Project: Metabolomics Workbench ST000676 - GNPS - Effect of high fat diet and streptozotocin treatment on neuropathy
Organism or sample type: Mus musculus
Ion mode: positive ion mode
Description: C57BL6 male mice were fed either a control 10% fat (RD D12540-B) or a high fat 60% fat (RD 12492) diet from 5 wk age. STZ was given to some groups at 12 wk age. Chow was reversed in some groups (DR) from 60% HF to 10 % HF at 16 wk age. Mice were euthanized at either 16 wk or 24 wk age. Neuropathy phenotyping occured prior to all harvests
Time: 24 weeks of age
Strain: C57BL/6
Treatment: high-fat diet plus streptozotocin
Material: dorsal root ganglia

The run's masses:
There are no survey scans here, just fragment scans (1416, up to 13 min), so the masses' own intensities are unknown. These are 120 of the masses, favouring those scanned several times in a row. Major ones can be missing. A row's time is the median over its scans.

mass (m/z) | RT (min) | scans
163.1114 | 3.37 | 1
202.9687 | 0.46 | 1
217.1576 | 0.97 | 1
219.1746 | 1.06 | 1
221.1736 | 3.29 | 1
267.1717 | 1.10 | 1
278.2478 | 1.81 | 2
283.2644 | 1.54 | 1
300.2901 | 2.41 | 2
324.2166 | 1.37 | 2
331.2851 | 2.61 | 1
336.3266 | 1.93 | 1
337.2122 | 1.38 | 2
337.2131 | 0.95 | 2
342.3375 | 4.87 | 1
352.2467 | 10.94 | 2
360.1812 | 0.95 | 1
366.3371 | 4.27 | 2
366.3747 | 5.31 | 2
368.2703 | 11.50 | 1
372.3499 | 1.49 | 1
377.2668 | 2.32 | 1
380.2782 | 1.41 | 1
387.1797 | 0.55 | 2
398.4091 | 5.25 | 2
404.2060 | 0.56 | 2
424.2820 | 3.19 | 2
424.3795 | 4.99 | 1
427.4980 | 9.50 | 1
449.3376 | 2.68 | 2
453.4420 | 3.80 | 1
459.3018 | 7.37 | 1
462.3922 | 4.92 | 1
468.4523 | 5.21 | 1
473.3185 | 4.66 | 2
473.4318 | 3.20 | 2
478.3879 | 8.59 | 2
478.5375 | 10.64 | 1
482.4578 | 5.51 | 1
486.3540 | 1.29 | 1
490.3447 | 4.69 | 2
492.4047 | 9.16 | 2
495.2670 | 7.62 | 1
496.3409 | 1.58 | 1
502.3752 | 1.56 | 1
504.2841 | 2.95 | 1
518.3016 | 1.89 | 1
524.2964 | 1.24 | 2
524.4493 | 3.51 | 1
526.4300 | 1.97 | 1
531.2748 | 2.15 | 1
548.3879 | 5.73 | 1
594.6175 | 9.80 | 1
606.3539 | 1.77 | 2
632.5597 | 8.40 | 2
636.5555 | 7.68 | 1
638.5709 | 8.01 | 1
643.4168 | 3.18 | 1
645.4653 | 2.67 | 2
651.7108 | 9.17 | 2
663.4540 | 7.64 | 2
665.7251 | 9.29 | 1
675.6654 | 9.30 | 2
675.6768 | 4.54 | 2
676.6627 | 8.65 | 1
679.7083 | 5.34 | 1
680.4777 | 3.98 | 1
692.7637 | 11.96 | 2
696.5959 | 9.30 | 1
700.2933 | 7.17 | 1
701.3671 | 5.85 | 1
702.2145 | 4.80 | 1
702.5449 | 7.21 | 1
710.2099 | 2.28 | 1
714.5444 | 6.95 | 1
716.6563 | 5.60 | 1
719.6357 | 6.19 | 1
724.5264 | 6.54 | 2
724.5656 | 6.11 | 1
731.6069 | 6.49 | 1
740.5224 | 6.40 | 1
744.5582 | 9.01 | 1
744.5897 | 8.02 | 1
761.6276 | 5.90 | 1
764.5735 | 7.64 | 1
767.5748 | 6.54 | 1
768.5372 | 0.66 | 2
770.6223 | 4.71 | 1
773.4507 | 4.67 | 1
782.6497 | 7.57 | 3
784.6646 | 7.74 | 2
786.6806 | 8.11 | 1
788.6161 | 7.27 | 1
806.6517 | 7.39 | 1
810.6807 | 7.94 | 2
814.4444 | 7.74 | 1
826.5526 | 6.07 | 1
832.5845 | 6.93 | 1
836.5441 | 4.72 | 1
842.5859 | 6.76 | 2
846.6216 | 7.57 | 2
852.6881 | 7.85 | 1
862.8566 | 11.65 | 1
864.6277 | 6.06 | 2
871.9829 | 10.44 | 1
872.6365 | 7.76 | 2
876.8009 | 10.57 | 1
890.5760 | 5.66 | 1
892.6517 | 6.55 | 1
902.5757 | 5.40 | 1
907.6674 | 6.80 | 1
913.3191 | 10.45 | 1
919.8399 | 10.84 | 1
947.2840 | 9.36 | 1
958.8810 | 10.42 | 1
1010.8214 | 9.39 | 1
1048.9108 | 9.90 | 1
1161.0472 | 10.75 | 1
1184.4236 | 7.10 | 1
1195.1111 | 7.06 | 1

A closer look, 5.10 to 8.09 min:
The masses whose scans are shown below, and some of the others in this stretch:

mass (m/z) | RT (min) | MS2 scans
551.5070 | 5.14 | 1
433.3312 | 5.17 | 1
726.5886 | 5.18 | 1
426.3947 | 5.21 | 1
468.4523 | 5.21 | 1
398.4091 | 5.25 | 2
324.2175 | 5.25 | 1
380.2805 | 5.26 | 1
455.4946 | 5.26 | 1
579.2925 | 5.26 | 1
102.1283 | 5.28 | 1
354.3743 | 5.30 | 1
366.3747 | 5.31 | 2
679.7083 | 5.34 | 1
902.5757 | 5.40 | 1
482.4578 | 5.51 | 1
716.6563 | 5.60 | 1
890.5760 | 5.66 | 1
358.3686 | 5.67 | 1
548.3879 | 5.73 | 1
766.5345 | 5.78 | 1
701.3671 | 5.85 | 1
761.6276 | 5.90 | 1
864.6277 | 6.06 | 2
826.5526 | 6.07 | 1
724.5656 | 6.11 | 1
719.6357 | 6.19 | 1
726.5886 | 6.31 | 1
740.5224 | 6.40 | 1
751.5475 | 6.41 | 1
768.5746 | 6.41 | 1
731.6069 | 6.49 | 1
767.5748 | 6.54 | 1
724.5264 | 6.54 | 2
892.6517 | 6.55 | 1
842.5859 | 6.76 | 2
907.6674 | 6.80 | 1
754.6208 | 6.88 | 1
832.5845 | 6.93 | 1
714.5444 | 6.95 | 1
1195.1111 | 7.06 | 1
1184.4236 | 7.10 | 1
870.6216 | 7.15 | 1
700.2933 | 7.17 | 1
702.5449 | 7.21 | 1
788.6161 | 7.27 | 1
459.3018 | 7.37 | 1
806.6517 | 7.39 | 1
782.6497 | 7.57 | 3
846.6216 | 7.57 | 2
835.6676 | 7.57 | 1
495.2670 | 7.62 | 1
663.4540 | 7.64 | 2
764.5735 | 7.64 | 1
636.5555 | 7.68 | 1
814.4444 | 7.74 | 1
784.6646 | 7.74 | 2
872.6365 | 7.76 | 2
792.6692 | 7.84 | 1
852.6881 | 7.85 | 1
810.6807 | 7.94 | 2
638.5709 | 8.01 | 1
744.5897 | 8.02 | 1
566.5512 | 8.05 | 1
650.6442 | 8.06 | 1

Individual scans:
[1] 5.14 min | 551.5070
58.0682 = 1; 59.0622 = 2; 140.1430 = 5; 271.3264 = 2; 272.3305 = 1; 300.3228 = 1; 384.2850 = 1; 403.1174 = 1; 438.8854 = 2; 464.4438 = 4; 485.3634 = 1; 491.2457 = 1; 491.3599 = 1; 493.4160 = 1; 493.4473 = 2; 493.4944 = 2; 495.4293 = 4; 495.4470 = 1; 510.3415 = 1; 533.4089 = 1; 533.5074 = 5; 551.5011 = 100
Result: Mass differences fit C4H8 to 495.4470. Low-mass fragments fit 140.1430 C9H18N+.

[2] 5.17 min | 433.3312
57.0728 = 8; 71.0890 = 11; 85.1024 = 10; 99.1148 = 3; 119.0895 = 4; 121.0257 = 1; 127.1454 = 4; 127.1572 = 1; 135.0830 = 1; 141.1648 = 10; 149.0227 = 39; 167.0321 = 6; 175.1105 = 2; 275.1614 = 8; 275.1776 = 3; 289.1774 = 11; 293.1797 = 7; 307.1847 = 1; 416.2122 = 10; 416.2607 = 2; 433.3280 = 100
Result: Low-mass fragments fit 141.1648 C10H21+. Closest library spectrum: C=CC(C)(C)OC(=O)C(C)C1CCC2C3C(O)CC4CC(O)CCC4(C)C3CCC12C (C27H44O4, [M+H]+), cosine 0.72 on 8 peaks; too weak to name it.

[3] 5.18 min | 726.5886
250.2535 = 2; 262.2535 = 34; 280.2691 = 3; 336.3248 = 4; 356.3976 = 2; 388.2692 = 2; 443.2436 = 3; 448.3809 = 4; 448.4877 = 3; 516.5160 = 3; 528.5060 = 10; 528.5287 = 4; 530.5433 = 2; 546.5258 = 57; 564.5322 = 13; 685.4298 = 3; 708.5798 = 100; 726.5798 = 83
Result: Mass differences fit H2O to 708.5798, C6H12O6 to 546.5258. Formula candidates: C42H80NO8+ 0.88. If right, neutral C42H79NO8, [M+H]+. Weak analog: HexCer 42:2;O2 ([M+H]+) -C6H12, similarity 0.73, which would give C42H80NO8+.

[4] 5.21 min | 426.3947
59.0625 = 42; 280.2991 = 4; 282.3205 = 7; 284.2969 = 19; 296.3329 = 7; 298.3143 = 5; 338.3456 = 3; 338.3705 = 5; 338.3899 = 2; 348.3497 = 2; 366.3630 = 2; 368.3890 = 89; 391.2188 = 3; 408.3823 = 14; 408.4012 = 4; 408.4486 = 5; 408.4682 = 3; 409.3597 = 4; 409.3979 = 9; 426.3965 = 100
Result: Ion formula C26H52NO3+; adduct and structure open. This scan alone may not settle the call.

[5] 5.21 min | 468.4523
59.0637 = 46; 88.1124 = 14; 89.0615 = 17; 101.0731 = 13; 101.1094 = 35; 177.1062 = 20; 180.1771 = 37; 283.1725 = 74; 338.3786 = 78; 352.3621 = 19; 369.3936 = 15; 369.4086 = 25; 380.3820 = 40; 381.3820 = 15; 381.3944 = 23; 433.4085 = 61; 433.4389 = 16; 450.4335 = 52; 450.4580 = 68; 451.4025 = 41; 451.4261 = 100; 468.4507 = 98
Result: Mass differences fit NH3 to 451.4261. Low-mass fragments fit 88.1124 C5H14N+.

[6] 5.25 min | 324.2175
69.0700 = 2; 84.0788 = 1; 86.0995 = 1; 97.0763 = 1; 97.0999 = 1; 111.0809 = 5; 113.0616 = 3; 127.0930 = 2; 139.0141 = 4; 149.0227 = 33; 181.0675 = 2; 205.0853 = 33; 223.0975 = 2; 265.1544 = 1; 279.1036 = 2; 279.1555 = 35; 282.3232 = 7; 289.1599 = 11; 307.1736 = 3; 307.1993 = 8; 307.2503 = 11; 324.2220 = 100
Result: Tentative composition C18H30NO4+. This scan alone may not settle the call.

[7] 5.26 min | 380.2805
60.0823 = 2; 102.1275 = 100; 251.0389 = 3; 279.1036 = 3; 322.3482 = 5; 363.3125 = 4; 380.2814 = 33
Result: Low-mass fragments fit 102.1275 C6H16N+. Formula candidates: C22H38NO4+ 0.29.

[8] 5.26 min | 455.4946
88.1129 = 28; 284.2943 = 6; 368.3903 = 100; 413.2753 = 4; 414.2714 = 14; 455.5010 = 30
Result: Low-mass fragments fit 88.1129 C5H14N+. Formula candidates: C29H63N2O+ 0.36.

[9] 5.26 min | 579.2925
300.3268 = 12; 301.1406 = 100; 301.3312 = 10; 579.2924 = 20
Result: Tentative composition C32H44NaO8+.

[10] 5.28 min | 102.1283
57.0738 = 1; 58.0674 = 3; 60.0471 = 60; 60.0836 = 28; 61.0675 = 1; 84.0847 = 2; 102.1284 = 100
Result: Tentative composition C6H16N+.

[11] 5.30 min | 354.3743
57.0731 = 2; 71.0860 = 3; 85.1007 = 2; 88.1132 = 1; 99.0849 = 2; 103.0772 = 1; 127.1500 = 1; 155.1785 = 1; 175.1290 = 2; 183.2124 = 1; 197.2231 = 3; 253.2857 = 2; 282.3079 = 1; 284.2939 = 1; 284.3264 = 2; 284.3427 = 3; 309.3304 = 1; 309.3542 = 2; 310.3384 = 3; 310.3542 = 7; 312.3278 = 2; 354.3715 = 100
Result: Mass differences fit C3H6 to 312.3278, CH3NO to 309.3542. Tentative composition C23H48NO+. This scan alone may not settle the call.

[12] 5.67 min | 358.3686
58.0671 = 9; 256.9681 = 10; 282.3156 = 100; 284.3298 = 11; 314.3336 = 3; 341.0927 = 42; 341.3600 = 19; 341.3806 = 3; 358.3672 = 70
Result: Ion formula C22H48NO2+; adduct and structure open. Class: Organonitrogen compounds.

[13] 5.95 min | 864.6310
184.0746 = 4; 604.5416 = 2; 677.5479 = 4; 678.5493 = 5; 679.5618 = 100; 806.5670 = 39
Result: Likely the lipid Hex2Cer 34:1;O2 (C46H87NO13, [M+H]+). What was isolated is the M+2 isotope of that ion.

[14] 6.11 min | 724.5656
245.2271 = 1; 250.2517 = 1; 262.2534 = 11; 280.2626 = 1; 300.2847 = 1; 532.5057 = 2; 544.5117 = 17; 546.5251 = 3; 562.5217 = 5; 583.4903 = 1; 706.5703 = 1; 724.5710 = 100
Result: A weak lead: HexCer 36:3;O2, C42H77NO8, [M+H]+.

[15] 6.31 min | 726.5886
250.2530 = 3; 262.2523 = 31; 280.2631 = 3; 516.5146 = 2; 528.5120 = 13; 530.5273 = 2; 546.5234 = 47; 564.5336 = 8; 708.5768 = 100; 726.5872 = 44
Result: Mass differences fit H2O to 708.5768, C6H12O6 to 546.5234. A weak lead: HexCer 36:2;O2, C42H79NO8, [M+H]+.

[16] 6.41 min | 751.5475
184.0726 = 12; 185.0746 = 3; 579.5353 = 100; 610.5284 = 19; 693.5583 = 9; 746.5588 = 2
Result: Ion formula C40H80O10P+; adduct and structure open.

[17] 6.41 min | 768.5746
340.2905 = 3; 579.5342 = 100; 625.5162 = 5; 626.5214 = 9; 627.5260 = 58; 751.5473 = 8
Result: Fragments are those of a phosphatidylglycerol (or its isomer BMP). Mass fits PG 34:0, C40H79O10P, as [M+NH4]+.

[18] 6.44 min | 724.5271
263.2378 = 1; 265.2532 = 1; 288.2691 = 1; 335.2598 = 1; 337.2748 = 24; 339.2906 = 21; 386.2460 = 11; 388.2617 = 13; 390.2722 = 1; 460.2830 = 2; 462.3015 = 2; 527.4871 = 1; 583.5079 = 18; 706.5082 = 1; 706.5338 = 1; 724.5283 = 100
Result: Mass differences fit C2H8NO4P to 583.5079. A weak lead: PE O-36:5, C41H74NO7P, [M+H]+.

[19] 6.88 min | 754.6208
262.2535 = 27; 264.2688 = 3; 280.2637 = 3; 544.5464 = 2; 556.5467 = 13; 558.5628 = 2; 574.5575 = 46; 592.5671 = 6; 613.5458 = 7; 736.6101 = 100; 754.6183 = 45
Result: Mass differences fit H2O to 736.6101, C6H12O6 to 574.5575. A weak lead: HexCer 38:2;O2, C44H83NO8, [M+H]+.

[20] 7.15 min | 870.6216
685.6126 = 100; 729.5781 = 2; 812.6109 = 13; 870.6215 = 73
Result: Ion formula C48H89NO10P+; adduct and structure open. Class: Glycerophospholipids.

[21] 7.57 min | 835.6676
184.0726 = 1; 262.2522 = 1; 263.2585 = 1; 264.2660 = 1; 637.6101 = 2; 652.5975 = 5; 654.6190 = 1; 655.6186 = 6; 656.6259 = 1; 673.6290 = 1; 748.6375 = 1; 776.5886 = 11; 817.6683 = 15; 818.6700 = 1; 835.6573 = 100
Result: Ion formula C47H93N2NaO6P+; adduct and structure open. Class: Sphingolipids.

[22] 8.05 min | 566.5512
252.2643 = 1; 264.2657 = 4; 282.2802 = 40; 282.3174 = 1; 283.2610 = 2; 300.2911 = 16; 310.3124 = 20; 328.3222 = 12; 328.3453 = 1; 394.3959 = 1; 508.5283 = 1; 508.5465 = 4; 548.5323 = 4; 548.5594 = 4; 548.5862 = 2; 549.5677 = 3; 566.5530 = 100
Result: C36H72NO3+; most likely C36H71NO3 as [M+H]+. No structure assigned. Class: Fatty Acyls.
Structure candidates for C36H71NO3 [M+H]+, most likely first: N-hexadecanoyl-N-(2-hydroxyethyl)octadecanamide, CCCCCCCCCCCCCCCCCC(=O)N(CCO)C(=O)CCCCCCCCCCCCCCC: 0.06; CCCCCCCCCCCCCCCCCC(=O)NCCOC(=O)CCCCCCCCCCCCCCC (in silico): 0.03; CCCCCCCCCCCCCCCCCC(=O)OCCNC(=O)CCCCCCCCCCCCCCC (in silico): 0.03; something else: 0.88

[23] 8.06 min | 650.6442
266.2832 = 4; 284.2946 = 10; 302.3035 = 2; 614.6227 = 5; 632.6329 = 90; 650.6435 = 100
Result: Ion formula C42H84NO3+; adduct and structure open.

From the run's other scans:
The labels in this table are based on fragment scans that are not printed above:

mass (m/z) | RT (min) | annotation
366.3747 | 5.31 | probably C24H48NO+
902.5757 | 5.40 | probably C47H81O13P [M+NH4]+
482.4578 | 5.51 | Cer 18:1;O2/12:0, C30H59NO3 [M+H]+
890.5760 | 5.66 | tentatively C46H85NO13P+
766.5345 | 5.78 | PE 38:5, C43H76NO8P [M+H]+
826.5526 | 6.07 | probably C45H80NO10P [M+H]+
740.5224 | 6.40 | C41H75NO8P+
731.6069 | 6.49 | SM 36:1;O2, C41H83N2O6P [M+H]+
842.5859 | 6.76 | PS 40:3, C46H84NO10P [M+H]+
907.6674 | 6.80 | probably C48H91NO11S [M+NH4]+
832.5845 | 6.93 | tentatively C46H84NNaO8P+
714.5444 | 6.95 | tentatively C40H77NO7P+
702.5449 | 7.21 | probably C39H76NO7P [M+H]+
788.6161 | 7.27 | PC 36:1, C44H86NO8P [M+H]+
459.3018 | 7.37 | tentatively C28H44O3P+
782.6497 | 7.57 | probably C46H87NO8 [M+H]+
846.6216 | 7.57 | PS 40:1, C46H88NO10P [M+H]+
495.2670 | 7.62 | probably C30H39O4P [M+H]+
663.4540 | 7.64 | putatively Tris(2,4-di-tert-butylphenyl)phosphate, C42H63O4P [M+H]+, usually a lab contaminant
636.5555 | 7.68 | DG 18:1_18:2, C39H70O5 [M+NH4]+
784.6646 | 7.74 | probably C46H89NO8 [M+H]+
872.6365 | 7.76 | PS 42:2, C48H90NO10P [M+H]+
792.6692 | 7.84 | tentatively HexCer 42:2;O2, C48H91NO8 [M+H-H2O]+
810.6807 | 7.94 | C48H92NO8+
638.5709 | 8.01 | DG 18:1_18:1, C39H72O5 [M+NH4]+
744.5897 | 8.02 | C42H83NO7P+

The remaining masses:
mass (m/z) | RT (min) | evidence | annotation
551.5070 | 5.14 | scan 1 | no label
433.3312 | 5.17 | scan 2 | no label
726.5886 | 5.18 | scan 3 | no label
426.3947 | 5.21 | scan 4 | probably C26H52NO3+
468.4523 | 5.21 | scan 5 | no label
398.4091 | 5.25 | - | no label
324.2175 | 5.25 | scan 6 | tentatively C18H30NO4+
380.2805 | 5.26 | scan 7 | no label
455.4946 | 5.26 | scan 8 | no label
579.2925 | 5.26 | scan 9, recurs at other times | tentatively C32H44NaO8+ (perhaps background, or a peak's tail)
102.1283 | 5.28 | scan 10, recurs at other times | tentatively C6H16N+ (perhaps background, or a peak's tail)
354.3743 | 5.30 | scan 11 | tentatively C23H48NO+
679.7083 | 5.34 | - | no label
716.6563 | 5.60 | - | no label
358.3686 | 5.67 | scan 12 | C22H48NO2+
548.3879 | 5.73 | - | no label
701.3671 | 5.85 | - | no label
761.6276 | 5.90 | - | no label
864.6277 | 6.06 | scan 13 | perhaps an isotope peak of C46H88NO13+
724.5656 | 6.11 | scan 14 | tentatively HexCer 36:3;O2, C42H77NO8 [M+H]+
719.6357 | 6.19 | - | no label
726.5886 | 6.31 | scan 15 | tentatively HexCer 36:2;O2, C42H79NO8 [M+H]+
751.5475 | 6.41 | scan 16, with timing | probably [M+H]+ of the molecule that gives 768.5746 (PG 34:0 or its isomer BMP)
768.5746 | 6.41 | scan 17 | PG 34:0 or its isomer BMP, C40H79O10P [M+NH4]+
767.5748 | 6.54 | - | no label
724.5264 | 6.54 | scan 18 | tentatively PE O-36:5, C41H74NO7P [M+H]+
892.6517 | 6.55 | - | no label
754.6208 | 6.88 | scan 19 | tentatively HexCer 38:2;O2, C44H83NO8 [M+H]+
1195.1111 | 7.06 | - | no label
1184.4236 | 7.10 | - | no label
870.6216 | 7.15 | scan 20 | C48H89NO10P+
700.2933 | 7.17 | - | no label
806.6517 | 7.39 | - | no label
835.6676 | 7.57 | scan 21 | C47H93N2NaO6P+
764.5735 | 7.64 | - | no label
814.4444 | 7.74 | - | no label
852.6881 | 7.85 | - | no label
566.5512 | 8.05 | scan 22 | probably C36H71NO3 [M+H]+
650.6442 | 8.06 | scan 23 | C42H84NO3+

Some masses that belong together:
- At 6.41 min, 2 masses probably come from one molecule, PG 34:0 or its isomer BMP (C40H79O10P): 768.5746 [M+NH4]+ and 751.5475 [M+H]+.